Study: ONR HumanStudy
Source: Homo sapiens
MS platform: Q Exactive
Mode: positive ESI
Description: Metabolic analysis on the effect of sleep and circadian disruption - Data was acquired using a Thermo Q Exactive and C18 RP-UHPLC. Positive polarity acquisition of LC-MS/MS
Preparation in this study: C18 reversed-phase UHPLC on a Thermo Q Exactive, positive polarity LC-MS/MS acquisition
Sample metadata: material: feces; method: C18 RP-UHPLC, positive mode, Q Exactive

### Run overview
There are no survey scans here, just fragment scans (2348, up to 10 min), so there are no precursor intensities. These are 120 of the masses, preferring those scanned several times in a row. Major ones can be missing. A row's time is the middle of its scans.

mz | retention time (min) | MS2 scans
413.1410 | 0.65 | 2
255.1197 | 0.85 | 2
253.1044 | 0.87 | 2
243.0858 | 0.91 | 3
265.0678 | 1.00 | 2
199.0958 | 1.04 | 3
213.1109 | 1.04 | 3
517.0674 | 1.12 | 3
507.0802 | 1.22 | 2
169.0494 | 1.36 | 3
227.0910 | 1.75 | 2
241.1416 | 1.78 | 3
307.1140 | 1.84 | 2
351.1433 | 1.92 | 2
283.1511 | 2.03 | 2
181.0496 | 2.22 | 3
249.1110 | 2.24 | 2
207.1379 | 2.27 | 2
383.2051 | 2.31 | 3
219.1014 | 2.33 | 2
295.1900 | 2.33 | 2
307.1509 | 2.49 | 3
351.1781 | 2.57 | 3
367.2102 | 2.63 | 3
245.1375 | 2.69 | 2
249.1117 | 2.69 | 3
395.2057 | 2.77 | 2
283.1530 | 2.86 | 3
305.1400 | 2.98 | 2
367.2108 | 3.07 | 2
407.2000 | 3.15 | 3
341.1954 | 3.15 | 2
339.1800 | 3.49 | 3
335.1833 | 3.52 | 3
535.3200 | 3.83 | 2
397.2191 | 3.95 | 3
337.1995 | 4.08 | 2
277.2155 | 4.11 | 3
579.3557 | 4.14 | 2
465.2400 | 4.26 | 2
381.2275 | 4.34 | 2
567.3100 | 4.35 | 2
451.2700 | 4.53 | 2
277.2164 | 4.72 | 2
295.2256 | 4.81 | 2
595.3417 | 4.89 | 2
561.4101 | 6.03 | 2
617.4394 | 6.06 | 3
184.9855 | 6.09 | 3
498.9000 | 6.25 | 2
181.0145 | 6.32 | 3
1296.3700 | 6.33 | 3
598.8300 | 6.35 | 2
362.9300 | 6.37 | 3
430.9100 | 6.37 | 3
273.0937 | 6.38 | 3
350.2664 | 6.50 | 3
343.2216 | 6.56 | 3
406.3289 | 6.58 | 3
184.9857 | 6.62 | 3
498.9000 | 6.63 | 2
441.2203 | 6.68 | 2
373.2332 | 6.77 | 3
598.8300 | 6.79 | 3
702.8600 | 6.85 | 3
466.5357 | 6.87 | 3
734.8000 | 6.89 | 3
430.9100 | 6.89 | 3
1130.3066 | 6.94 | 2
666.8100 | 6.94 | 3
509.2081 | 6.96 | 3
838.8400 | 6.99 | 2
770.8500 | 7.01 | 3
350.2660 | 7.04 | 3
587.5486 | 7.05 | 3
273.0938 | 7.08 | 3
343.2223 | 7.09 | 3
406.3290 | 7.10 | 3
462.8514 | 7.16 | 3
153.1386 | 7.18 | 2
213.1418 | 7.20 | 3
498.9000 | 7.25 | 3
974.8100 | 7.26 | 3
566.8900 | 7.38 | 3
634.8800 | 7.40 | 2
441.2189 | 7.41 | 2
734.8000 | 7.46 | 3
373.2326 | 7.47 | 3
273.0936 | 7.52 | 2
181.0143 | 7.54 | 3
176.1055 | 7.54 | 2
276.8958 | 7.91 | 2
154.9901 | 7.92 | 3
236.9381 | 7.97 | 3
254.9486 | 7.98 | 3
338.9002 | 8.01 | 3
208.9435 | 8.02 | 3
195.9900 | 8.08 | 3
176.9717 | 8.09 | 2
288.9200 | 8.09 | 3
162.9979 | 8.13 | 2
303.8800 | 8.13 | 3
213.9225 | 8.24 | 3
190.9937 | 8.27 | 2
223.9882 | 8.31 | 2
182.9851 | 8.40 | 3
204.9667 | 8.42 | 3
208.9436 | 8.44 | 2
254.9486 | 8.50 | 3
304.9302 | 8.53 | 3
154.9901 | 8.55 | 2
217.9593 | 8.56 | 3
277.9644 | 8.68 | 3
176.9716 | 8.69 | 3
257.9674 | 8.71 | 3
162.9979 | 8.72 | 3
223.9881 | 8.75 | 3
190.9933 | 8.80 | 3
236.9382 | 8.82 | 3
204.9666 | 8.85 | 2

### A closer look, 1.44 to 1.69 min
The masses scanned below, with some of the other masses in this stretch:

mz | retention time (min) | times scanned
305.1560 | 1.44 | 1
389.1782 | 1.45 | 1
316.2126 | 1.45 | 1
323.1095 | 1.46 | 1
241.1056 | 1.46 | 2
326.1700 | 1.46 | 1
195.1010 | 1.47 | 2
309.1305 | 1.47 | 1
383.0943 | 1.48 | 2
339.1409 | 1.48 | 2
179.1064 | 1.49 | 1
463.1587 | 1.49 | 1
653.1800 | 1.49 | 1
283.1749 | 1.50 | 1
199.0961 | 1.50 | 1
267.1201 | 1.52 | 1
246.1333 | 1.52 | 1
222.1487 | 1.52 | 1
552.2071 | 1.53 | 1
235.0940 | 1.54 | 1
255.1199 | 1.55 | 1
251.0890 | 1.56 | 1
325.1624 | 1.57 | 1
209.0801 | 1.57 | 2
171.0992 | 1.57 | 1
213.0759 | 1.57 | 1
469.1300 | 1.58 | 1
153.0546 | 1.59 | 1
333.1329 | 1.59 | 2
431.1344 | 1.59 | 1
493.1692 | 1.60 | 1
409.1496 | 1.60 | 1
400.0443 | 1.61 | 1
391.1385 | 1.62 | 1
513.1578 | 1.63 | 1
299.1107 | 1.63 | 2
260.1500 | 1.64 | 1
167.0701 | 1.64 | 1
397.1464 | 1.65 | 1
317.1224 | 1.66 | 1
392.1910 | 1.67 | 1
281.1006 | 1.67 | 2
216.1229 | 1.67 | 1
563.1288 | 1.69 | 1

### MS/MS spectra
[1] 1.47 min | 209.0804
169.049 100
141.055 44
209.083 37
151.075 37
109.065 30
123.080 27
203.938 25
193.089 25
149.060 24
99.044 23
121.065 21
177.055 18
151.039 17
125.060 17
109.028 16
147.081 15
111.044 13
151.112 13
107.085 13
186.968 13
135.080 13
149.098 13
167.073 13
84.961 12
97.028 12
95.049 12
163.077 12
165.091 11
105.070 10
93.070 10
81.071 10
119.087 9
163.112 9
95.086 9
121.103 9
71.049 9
The ion is C11H13O4+. A better scan would help confirm this.
Possible structures for C11H14O5 [M+H-H2O]+ (probability):
0.15 Genipin, COC(=O)C1=COC(O)C2C(CO)=CCC12
0.03 Verbenalol, COC(=O)C1=COC(O)C2C(C)CC(=O)C12
0.82 something else
Peak assignments:
209.083: precursor
177.055: C10H9O3+ (loss of CH4O)
169.049: C8H9O4+ (loss of C3H4)
165.091: C10H13O2+ (loss of CO2)
151.075: C9H11O2+ (loss of C2H2O2)
151.039: C8H7O3+ (loss of C3H6O)
149.060: C9H9O2+ (loss of C2H4O2)
147.081: C10H11O+ (loss of CH2O3)
141.055: C7H9O3+ (loss of C4H4O)
125.060: C7H9O2+ (loss of C4H4O2)
121.065: C8H9O+ (loss of C3H4O3)
119.087: C9H11+ (loss of C2H2O4)
111.044: C6H7O2+ (loss of C5H6O2)
109.065: C7H9O+ (loss of C4H4O3)
109.028: C6H5O2+ (loss of C5H8O2)
107.085: C8H11+ (loss of C3H2O4)
105.070: C8H9+ (loss of C3H4O4)
99.044: C5H7O2+ (loss of C6H6O2)
97.028: C5H5O2+ (loss of C6H8O2)
95.086: C7H11+ (loss of C4H2O4)
95.049: C6H7O+ (loss of C5H6O3)
93.070: C7H9+ (loss of C4H4O4)
81.071: C6H9+ (loss of C5H4O4)
71.049: C4H7O+ (loss of C7H6O3)

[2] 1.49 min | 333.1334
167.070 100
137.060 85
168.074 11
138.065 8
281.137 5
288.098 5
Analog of Epiafzelechin Trimethyl Ether (COc1ccc(C2Oc3cc(OC)cc(OC)c3CC2O)cc1); mass difference +15.9949, +O. Ion C18H21O6+, neutral C18H20O6. Treat the relationship as a lead only.
Peak assignments:
167.070: C9H11O3+ (loss of C9H10O3)
137.060: C8H9O2+ (loss of C10H12O4)

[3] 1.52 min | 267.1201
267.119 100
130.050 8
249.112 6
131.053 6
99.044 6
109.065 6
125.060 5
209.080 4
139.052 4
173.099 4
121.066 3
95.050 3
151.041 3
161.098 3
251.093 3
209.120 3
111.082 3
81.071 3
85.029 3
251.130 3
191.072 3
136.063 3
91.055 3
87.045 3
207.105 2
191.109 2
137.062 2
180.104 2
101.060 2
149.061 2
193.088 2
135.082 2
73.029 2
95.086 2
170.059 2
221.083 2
Tentative composition C12H20NaO5+. The call may need more than this one scan.
Peak assignments:
267.119: precursor
249.112: C12H18NaO4+ (loss of H2O)
149.061: C9H9O2+
125.060: C7H9O2+ (loss of C5H11NaO3)
121.066: C8H9O+
111.082: C7H11O+ (loss of C5H9NaO4)
109.065: C7H9O+ (loss of C5H11NaO4)
101.060: C5H9O2+ (loss of C7H11NaO3)
99.044: C5H7O2+ (loss of C7H13NaO3)
95.086: C7H11+ (loss of C5H9NaO5)
95.050: C6H7O+ (loss of C6H13NaO4)
91.055: C7H7+
87.045: C4H7O2+ (loss of C8H13NaO3)
85.029: C4H5O2+ (loss of C8H15NaO3)
81.071: C6H9+ (loss of C6H11NaO5)
73.029: C3H5O2+ (loss of C9H15NaO3)

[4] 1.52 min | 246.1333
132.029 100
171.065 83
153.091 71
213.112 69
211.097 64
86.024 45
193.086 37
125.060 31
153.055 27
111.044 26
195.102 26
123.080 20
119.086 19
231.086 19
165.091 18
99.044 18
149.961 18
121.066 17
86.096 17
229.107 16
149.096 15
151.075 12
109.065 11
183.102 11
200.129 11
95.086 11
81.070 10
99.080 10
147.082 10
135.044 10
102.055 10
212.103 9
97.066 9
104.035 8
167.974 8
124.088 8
The ion is C11H20NO5+.
Peak assignments:
229.107: C11H17O5+ (loss of NH3)
211.097: C11H15O4+ (loss of H2O + NH3)
200.129: C10H18NO3+ (loss of CH2O2)
193.086: C11H13O3+ (loss of 2 H2O + NH3)
183.102: C10H15O3+ (loss of CH5NO2)
171.065: C8H11O4+ (loss of C3H9NO)
165.091: C10H13O2+
153.091: C9H13O2+ (loss of C2H7NO3)
153.055: C8H9O3+
151.075: C9H11O2+
149.096: C10H13O+
135.044: C8H7O2+
132.029: C4H6NO4+ (loss of C7H14O)
125.060: C7H9O2+ (loss of C4H11NO3)
121.066: C8H9O+
119.086: C9H11+
111.044: C6H7O2+ (loss of C5H13NO3)
109.065: C7H9O+ (loss of C4H11NO4)
104.035: C3H6NO3+ (loss of C8H14O2)
102.055: C4H8NO2+ (loss of C7H12O3)
99.080: C6H11O+ (loss of C5H9NO4)
99.044: C5H7O2+ (loss of C6H13NO3)
97.066: C6H9O+ (loss of C5H11NO4)
95.086: C7H11+ (loss of C4H9NO5)
86.096: C5H12N+ (loss of C6H8O5)
86.024: C3H4NO2+ (loss of C8H16O3)
81.070: C6H9+ (loss of C5H11NO5)

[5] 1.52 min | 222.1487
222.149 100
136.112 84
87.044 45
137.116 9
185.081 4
Tentative composition C13H20NO2+. A better scan would help confirm this.
Peak assignments:
222.149: precursor
136.112: C9H14N+ (loss of C4H6O2)
87.044: C4H7O2+ (loss of C9H13N)

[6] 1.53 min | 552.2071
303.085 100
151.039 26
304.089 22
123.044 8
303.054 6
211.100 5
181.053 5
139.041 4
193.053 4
Tentative composition C26H34NO12+.
Peak assignments:
303.085: C16H15O6+
303.054: C8H15O12+
151.039: C8H7O3+
123.044: C7H7O2+

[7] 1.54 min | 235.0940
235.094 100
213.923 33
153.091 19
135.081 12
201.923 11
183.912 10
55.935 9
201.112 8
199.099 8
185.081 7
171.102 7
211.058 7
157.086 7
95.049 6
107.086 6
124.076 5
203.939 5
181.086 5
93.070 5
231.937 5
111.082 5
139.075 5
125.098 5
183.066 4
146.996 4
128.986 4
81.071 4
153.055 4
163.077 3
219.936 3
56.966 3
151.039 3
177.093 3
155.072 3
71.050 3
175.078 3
Tentative composition C13H15O4+. May be an in-source fragment.

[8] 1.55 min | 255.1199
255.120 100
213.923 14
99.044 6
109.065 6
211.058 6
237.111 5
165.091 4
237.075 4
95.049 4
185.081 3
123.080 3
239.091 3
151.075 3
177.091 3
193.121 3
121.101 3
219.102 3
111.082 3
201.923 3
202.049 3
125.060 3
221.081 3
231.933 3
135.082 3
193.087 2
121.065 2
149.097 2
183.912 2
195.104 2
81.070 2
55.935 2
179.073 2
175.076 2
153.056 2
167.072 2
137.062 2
Tentative composition C11H20NaO5+. A better scan would help confirm this.
Peak assignments:
255.120: precursor
239.091: C10H16NaO5+ (loss of CH4)
237.111: C11H18NaO4+ (loss of H2O)
211.058: C8H12NaO5+ (loss of C3H8)
193.121: C10H18NaO2+ (loss of CH2O3)
185.081: C9H13O4+
177.091: C11H13O2+
165.091: C10H13O2+
151.075: C9H11O2+
149.097: C10H13O+
125.060: C7H9O2+
121.065: C8H9O+
111.082: C7H11O+ (loss of C4H9NaO4)
109.065: C7H9O+
99.044: C5H7O2+ (loss of C6H13NaO3)
95.049: C6H7O+
81.070: C6H9+ (loss of C5H11NaO5)

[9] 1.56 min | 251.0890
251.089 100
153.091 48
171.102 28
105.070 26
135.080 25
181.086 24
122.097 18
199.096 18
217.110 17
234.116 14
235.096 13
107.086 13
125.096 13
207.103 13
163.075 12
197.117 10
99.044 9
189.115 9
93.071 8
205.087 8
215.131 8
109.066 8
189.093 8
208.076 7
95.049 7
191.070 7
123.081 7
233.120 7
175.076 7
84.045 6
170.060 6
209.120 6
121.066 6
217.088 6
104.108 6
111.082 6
Tentative composition C11H16NaO5+.
Peak assignments:
251.089: precursor
199.096: C10H15O4+ (loss of CHNaO)
191.070: C11H11O3+
181.086: C10H13O3+ (loss of CH3NaO2)
175.076: C11H11O2+
171.102: C9H15O3+ (loss of C2HNaO2)
163.075: C10H11O2+
153.091: C9H13O2+ (loss of C2H3NaO3)
121.066: C8H9O+ (loss of C3H7NaO4)
111.082: C7H11O+ (loss of C4H5NaO4)
109.066: C7H9O+ (loss of C4H7NaO4)
107.086: C8H11+ (loss of C3H5NaO5)
105.070: C8H9+ (loss of C3H7NaO5)
99.044: C5H7O2+ (loss of C6H9NaO3)
95.049: C6H7O+ (loss of C5H9NaO4)
93.071: C7H9+ (loss of C4H7NaO5)

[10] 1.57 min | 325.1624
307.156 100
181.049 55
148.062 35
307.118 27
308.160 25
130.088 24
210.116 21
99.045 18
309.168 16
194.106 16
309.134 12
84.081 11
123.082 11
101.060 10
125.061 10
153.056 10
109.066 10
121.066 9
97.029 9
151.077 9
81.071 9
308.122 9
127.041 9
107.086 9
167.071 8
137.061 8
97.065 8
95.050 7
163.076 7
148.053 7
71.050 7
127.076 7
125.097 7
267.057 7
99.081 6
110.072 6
Small ions: 130.088 C6H12NO2+, 125.061 C7H9O2+, 107.086 C8H11+, 84.081 C5H10N+, 81.071 C6H9+.

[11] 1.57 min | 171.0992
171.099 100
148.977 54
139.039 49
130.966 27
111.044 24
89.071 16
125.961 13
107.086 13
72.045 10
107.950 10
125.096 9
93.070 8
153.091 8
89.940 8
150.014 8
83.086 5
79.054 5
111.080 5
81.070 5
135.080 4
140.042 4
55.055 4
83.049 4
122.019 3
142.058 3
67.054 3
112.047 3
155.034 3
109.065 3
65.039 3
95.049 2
Unassigned.

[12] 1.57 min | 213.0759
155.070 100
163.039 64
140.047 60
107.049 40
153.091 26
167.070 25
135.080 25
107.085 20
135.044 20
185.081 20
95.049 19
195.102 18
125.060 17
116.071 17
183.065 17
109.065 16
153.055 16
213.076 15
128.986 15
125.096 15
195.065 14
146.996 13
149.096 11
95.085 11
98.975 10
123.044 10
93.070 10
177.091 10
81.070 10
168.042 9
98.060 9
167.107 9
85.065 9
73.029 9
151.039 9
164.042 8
[M+H]+ of C10H12O5; best candidate, uncertain: Danielone, COc1cc(C(=O)CO)cc(OC)c1O.
Possible structures for C10H12O5 [M+H]+ (probability):
0.63 Danielone, COc1cc(C(=O)CO)cc(OC)c1O
0.37 something else
Peak assignments:
213.076: precursor
195.065: C10H11O4+ (loss of H2O)
185.081: C9H13O4+ (loss of CO)
183.065: C9H11O4+ (loss of CH2O)
167.070: C9H11O3+ (loss of CH2O2)
163.039: C9H7O3+
155.070: C8H11O3+ (loss of C2H2O2)
153.055: C8H9O3+ (loss of C2H4O2)
151.039: C8H7O3+ (loss of C2H6O2)
135.044: C8H7O2+ (loss of C2H6O3)
125.060: C7H9O2+ (loss of C3H4O3)
123.044: C7H7O2+ (loss of C3H6O3)
109.065: C7H9O+ (loss of C3H4O4)
107.085: C8H11+ (loss of C2H2O5)
107.049: C7H7O+ (loss of C3H6O4)
95.085: C7H11+ (loss of C3H2O5)
95.049: C6H7O+ (loss of C4H6O4)
93.070: C7H9+ (loss of C3H4O5)
85.065: C5H9O+ (loss of C5H4O4)
81.070: C6H9+ (loss of C4H4O5)
73.029: C3H5O2+ (loss of C7H8O3)

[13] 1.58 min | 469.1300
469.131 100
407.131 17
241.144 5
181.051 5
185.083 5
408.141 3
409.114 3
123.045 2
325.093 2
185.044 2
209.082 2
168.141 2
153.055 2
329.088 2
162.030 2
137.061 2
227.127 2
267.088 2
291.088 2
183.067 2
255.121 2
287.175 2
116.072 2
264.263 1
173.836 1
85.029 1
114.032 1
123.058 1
Likely formula C19H26O12 ([M+Na]+, ion C19H26NaO12+).
Possible structures for C19H26O12 [M+Na]+ (probability):
0.53 COc1cc(OC2OC(COC(=O)CC(C)(O)CC(=O)O)C(O)C(O)C2O)ccc1O
0.47 something else
Peak assignments:
469.131: precursor
407.131: C18H24NaO9+ (loss of CH2O3)
329.088: C14H17O9+ (loss of C5H9NaO3)
325.093: C15H17O8+ (loss of C4H9NaO4)
291.088: C15H15O6+
267.088: C13H15O6+
241.144: C13H21O4+
209.082: C11H13O4+
181.051: C9H9O4+
153.055: C8H9O3+
137.061: C8H9O2+
123.045: C7H7O2+
85.029: C4H5O2+

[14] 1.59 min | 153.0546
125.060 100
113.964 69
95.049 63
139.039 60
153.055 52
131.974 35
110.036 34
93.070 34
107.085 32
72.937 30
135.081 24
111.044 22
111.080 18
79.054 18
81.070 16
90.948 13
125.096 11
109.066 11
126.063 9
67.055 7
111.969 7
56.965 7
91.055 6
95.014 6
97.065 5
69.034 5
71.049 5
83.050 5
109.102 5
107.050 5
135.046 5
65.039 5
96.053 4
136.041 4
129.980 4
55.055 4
Likely formula C8H8O3 ([M+H]+, ion C8H9O3+).
Peak assignments:
153.055: precursor
139.039: C7H7O3+ (loss of CH2)
125.060: C7H9O2+ (loss of CO)
111.044: C6H7O2+ (loss of C2H2O)
109.066: C7H9O+ (loss of CO2)
107.050: C7H7O+ (loss of CH2O2)
97.065: C6H9O+ (loss of C2O2)
95.049: C6H7O+ (loss of C2H2O2)
95.014: C5H3O2+ (loss of C3H6O)
91.055: C7H7+ (loss of CH2O3)
83.050: C5H7O+ (loss of C3H2O2)
81.070: C6H9+ (loss of C2O3)
79.054: C6H7+ (loss of C2H2O3)
71.049: C4H7O+ (loss of C4H2O2)
69.034: C4H5O+ (loss of C4H4O2)
67.055: C5H7+ (loss of C3H2O3)
65.039: C5H5+ (loss of C3H4O3)
55.055: C4H7+ (loss of C4H2O3)

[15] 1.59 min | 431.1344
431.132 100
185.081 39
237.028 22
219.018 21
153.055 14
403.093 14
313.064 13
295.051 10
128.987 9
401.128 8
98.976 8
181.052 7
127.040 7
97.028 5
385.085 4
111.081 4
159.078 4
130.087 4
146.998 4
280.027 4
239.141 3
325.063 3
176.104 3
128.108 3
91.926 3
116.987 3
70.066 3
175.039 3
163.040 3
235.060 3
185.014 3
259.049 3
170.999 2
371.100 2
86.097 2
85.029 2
Small ions: 130.087 C6H12NO2+, 86.097 C5H12N+, 85.029 C4H5O2+, 70.066 C4H8N+.

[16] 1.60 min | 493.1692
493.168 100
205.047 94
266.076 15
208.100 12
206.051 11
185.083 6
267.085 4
Likely formula C22H30O11 ([M+Na]+, ion C22H30NaO11+). A better scan would help confirm this.
Possible structures for C22H30O11 [M+Na]+ (probability):
0.16 COc1cc(C(O)C(CO)Oc2c(OC)cc(C(O)C(O)CO)cc2OC)cc(OC)c1O (in silico)
0.84 something else
Peak assignments:
493.168: precursor
205.047: C9H10NaO4+

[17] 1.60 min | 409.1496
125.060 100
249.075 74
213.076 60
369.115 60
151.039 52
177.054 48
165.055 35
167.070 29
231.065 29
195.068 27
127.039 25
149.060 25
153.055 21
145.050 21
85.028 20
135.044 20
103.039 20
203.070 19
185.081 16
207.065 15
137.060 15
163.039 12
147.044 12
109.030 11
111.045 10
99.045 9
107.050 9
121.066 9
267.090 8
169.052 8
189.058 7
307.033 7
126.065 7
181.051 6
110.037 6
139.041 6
Small ions: 103.039 C4H7O3+. Candidate ion formulas, none certain: C20H25O9+ 0.38.

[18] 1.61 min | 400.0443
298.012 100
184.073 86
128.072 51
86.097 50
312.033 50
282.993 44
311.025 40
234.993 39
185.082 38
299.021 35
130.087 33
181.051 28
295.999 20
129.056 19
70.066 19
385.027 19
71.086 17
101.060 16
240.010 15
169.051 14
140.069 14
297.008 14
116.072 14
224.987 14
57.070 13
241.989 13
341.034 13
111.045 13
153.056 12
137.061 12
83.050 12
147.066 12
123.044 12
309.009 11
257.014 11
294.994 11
Small ions: 128.072 C6H10NO2+, 116.072 C5H10NO2+, 86.097 C5H12N+, 71.086 C5H11+, 70.066 C4H8N+, 57.070 C4H9+. Often a marker: 70.066 (proline immonium); isomers are possible.

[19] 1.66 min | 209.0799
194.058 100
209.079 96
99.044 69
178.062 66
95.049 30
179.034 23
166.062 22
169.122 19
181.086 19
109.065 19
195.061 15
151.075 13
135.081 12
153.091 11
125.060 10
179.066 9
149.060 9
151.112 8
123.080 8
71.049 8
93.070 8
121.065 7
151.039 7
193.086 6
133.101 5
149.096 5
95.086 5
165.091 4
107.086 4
Likely formula C11H12O4 ([M+H]+, ion C11H13O4+).
Possible structures for C11H12O4 [M+H]+ (probability):
0.21 4,6,7-trimethoxy-1-benzofuran, COc1cc(OC)c2ccoc2c1OC
0.04 4,5,7-trimethoxy-2-benzofuran, COc1cc(OC)c2cocc2c1OC
0.04 4,5,6-trimethoxy-1-benzofuran, COc1cc2occc2c(OC)c1OC
0.71 something else
Peak assignments:
209.079: precursor
181.086: C10H13O3+ (loss of CO)
179.034: C9H7O4+ (loss of C2H6)
165.091: C10H13O2+ (loss of CO2)
153.091: C9H13O2+ (loss of C2O2)
151.075: C9H11O2+ (loss of C2H2O2)
151.039: C8H7O3+ (loss of C3H6O)
149.060: C9H9O2+ (loss of C2H4O2)
125.060: C7H9O2+ (loss of C4H4O2)
121.065: C8H9O+ (loss of C3H4O3)
109.065: C7H9O+ (loss of C4H4O3)
107.086: C8H11+ (loss of C3H2O4)
99.044: C5H7O2+ (loss of C6H6O2)
95.086: C7H11+ (loss of C4H2O4)
95.049: C6H7O+ (loss of C5H6O3)
93.070: C7H9+ (loss of C4H4O4)
71.049: C4H7O+ (loss of C7H6O3)

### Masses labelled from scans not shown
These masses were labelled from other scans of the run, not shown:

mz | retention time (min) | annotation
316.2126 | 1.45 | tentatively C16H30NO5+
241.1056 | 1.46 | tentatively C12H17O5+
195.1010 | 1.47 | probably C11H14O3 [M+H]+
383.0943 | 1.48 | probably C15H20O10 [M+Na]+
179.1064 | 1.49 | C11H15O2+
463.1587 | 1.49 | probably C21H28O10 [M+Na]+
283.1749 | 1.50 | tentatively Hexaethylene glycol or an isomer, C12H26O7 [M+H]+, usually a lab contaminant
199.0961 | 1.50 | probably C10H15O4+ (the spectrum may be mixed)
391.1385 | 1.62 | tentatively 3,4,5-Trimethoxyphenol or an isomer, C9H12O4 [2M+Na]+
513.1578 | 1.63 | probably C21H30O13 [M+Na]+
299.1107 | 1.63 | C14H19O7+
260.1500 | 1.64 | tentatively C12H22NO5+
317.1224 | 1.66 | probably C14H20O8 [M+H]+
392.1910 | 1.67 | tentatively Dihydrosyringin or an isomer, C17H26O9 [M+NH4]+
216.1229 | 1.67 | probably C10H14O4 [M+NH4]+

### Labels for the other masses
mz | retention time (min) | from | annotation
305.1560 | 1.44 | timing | probably [M+Na]+ of the molecule that gives 283.1749 (tentatively Hexaethylene glycol or an isomer), usually a lab contaminant
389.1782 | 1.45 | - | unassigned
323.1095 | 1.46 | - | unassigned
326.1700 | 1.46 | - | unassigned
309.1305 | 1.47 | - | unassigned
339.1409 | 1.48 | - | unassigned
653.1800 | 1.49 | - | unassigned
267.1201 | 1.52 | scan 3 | tentatively C12H20NaO5+
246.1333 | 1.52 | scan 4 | C11H20NO5+
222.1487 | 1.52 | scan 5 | tentatively C13H20NO2+
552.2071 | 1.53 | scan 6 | tentatively C26H34NO12+
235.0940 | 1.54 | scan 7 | tentatively C13H15O4+
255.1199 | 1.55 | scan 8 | tentatively C11H20NaO5+
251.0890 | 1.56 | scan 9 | tentatively C11H16NaO5+
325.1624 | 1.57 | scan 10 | unassigned
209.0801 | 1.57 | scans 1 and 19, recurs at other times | probably C11H12O4 [M+H]+ (perhaps background, or a peak's tail)
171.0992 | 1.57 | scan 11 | unassigned
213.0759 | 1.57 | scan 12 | tentatively Danielone, C10H12O5 [M+H]+
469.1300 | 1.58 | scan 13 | probably C19H26O12 [M+Na]+
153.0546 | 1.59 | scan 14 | probably C8H8O3 [M+H]+
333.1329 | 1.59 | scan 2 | C18H21O6+
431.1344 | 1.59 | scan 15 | unassigned
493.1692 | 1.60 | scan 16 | probably C22H30O11 [M+Na]+
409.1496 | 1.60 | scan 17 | unassigned
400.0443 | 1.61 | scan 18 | unassigned
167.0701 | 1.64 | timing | probably [M+H-H2O]+ of the molecule that gives 391.1385 (tentatively 3,4,5-Trimethoxyphenol or an isomer)
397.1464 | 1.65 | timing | probably [M+Na]+ of the molecule that gives 392.1910 (tentatively Dihydrosyringin or an isomer)
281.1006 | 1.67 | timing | probably [M+H-2H2O]+ of the molecule that gives 317.1224 (C14H20O8)
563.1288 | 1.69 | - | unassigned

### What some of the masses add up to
- At 1.50 min, 2 masses probably come from one molecule, tentatively Hexaethylene glycol or an isomer (C12H26O7), usually a lab contaminant: 283.1749 [M+H]+ and 305.1560 [M+Na]+.
- At 1.62 min, 2 masses probably come from one molecule, tentatively 3,4,5-Trimethoxyphenol or an isomer (C9H12O4): 391.1385 [2M+Na]+ and 167.0701 [M+H-H2O]+.
- At 1.66 min, 2 masses probably come from one molecule, C14H20O8: 317.1224 [M+H]+ and 281.1006 [M+H-2H2O]+.
- At 1.67 min, 2 masses probably come from one molecule, tentatively Dihydrosyringin or an isomer (C17H26O9): 392.1910 [M+NH4]+ and 397.1464 [M+Na]+.